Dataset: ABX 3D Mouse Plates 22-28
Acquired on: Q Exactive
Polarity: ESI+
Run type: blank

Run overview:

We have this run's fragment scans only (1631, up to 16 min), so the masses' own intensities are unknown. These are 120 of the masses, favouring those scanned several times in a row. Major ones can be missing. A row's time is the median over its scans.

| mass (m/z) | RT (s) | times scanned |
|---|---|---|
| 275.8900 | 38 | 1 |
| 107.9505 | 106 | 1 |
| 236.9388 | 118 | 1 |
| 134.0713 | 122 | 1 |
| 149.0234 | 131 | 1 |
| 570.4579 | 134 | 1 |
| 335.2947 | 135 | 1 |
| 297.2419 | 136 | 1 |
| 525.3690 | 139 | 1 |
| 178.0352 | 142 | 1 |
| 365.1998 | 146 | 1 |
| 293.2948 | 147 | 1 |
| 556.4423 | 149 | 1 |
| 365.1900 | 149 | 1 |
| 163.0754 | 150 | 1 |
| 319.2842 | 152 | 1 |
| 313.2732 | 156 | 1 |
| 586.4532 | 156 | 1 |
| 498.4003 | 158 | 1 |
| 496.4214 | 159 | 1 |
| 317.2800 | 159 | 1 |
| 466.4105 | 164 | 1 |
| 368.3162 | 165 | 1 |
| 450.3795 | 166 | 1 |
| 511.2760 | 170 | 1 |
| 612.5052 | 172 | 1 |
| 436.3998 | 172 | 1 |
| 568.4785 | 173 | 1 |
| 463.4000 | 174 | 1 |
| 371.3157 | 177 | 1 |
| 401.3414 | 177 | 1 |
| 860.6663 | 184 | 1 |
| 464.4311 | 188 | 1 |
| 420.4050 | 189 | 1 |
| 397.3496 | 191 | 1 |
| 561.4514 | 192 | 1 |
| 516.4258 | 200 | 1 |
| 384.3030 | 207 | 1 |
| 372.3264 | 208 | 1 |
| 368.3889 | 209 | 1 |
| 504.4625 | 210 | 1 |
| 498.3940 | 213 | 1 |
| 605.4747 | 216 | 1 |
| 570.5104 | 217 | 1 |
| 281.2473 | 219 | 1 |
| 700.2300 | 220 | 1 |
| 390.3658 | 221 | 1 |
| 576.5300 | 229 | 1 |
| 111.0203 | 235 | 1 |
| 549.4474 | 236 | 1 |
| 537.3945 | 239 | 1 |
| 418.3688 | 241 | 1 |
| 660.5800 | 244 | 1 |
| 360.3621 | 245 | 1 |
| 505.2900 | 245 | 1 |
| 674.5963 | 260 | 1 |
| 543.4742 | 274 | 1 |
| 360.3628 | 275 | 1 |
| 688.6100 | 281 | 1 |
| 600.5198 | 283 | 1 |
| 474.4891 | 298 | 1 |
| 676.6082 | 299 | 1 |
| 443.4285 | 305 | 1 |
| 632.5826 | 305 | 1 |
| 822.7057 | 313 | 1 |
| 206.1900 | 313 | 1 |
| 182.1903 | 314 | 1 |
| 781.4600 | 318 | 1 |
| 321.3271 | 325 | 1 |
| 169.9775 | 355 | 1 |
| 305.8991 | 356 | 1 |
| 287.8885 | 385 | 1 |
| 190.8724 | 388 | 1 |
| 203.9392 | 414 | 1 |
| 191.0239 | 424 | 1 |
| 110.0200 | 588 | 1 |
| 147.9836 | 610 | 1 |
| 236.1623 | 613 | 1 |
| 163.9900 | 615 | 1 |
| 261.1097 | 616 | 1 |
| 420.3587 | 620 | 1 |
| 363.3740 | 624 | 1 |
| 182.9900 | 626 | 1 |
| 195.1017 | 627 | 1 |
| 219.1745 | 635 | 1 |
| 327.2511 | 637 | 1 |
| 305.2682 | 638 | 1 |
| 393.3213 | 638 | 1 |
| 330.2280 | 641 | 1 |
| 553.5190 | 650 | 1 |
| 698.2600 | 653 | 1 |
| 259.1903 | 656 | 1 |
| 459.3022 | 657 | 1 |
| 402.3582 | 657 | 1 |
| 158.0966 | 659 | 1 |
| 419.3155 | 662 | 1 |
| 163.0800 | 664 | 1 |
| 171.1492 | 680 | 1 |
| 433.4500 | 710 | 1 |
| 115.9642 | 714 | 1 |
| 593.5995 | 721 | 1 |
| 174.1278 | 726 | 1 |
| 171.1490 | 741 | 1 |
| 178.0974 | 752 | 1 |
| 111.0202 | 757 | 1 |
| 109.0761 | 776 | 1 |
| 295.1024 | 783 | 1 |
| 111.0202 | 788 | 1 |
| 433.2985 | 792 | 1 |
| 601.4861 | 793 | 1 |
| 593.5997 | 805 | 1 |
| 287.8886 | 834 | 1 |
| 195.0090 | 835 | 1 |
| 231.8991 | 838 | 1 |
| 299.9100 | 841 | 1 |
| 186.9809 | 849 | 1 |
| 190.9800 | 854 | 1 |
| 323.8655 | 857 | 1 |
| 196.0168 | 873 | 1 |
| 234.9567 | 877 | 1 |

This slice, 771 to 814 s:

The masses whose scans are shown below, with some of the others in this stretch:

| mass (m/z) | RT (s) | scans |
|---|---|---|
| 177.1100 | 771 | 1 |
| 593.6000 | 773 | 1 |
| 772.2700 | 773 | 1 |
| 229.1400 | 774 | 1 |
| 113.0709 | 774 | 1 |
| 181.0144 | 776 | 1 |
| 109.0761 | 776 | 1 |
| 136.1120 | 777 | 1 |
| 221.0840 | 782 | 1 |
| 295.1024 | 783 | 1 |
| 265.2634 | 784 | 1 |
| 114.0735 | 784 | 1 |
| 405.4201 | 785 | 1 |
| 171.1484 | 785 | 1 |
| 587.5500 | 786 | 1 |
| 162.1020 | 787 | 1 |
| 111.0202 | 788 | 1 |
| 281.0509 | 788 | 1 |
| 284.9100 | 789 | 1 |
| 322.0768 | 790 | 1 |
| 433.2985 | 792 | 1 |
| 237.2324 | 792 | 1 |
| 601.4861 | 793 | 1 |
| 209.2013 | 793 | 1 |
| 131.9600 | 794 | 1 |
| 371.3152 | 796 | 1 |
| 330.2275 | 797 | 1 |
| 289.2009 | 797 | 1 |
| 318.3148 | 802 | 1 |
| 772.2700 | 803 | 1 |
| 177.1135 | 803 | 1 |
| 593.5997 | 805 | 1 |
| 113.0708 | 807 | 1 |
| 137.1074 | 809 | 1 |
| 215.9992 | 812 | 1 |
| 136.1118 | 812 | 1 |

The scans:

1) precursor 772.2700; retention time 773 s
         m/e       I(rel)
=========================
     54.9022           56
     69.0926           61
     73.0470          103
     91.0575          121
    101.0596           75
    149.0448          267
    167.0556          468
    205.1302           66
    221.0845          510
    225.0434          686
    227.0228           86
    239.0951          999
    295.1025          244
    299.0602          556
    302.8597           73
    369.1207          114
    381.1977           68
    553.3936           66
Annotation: Likely siloxane background ion. Estimated probability 0.95.

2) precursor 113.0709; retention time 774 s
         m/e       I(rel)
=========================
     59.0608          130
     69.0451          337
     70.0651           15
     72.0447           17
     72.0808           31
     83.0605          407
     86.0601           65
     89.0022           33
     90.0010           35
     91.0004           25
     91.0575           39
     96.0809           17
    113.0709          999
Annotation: Tentatively OCCn1ccnc1 or a related isomer (C5H8N2O, [M+H]+). Estimated probability 0.51. Class: Azoles.
Peak assignments: m/z 59.0608 C2H7N2+ loss of C3H2O; m/z 69.0451 C3H5N2+ loss of C2H4O; m/z 72.0447 C3H6NO+ loss of C2H3N; m/z 83.0605 C4H7N2+ loss of CH2O; m/z 86.0601 C4H8NO+ loss of HCN; m/z 113.0709 C5H9N2O+ precursor
Structure candidates for C5H8N2O [M+H]+, most likely first: OCCn1ccnc1, p=34%; something else, p=66%

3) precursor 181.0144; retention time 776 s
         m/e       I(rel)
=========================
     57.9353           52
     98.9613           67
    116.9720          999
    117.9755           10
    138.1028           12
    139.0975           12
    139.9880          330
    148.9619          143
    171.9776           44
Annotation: Likely inorganic or metal-containing ion. Estimated probability 0.80.

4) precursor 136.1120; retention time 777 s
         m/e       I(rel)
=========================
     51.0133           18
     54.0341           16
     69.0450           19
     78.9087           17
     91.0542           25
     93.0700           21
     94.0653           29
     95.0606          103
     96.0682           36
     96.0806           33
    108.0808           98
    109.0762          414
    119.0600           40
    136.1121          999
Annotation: The ion is C9H14N+.

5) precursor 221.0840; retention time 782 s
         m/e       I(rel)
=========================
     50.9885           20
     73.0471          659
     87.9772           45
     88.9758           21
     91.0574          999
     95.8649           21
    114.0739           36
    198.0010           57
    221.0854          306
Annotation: Likely metal adduct ion. Estimated probability 0.97.

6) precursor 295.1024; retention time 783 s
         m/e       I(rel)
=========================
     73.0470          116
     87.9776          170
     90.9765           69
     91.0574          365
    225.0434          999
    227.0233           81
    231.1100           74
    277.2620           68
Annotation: Likely siloxane background ion. Estimated probability 0.95.

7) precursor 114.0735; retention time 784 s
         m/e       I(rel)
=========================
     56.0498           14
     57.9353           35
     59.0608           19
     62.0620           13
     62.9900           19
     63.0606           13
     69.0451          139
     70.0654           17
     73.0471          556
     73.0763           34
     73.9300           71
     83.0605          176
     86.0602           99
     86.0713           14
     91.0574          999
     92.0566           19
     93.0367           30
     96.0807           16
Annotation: Unassigned.

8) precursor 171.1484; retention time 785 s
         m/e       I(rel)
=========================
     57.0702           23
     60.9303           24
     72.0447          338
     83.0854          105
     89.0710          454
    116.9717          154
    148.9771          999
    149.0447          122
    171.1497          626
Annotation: Ion C9H19N2O+, likely [M+H]+ of C9H18N2O; structure open.

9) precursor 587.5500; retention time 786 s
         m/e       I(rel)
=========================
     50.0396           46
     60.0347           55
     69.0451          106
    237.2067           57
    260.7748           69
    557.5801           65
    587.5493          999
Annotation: Ion formula probably C36H72N2NaO2+. This ion alone may not settle the call.

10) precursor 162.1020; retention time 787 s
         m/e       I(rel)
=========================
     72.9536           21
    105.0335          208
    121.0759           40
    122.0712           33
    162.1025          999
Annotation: Ion formula probably C9H12N3+.

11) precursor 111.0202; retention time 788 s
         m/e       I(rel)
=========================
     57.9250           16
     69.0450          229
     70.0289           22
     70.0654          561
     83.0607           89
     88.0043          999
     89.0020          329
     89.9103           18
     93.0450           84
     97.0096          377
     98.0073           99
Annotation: Unassigned.

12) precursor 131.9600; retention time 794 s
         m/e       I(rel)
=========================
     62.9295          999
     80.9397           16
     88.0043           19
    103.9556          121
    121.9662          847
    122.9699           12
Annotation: Likely inorganic or metal-containing ion. Estimated probability 0.80.

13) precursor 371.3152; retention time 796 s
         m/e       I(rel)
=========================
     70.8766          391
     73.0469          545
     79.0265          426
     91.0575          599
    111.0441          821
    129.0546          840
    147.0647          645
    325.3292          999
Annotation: Ion formula probably C22H43O4+.

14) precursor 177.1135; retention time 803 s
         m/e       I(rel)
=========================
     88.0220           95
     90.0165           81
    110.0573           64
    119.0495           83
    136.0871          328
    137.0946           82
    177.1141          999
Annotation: Ion formula probably C9H13N4+. Estimated probability 0.73.
Peak assignments: m/z 136.0871 C7H10N3+ loss of C2H3N; m/z 137.0946 C7H11N3+•; m/z 177.1141 C9H13N4+ precursor

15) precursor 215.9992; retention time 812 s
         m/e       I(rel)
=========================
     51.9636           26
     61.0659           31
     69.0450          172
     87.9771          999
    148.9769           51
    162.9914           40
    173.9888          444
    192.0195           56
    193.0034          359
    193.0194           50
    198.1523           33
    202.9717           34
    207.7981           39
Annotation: Neutral losses: C2H2O to 173.9888.

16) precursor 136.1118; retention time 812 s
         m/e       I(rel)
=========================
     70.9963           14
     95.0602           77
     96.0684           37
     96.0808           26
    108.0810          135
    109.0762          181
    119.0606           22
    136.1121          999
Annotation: The ion is C9H14N+.

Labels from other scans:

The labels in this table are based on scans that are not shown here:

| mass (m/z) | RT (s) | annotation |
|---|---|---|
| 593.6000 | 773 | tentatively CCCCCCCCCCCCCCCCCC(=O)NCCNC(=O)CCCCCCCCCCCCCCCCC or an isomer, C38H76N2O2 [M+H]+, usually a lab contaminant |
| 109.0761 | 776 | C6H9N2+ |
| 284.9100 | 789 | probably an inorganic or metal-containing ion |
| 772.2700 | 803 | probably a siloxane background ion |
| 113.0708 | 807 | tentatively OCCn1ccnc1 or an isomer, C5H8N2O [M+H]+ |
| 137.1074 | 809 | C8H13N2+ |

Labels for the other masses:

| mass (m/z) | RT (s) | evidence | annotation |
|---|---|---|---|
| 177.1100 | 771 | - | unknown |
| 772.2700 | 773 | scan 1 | probably a siloxane background ion |
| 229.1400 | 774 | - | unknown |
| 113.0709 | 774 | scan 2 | tentatively OCCn1ccnc1 or an isomer, C5H8N2O [M+H]+ |
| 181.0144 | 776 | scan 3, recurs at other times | probably an inorganic or metal-containing ion (perhaps background, or a peak's tail) |
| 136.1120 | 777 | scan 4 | probably C9H14N+ |
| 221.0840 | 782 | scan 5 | probably a metal adduct ion |
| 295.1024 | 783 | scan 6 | probably a siloxane background ion |
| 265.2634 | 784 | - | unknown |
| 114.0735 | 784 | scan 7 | unknown |
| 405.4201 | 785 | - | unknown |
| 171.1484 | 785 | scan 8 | probably C9H18N2O [M+H]+ |
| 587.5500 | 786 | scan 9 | tentatively C36H72N2NaO2+ |
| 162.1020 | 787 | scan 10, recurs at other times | tentatively C9H12N3+ (perhaps background, or a peak's tail) |
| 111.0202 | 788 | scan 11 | unknown |
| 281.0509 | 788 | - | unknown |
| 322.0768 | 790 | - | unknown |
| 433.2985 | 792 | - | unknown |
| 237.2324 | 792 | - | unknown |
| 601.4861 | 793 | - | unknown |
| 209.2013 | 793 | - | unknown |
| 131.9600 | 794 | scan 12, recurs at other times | probably an inorganic or metal-containing ion (perhaps background, or a peak's tail) |
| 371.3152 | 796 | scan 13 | tentatively C22H43O4+ |
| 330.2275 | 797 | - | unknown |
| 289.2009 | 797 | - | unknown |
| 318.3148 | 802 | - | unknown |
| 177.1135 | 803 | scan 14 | tentatively C9H13N4+ |
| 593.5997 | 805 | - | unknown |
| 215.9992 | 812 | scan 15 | unknown |
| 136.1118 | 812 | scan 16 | probably C9H14N+ |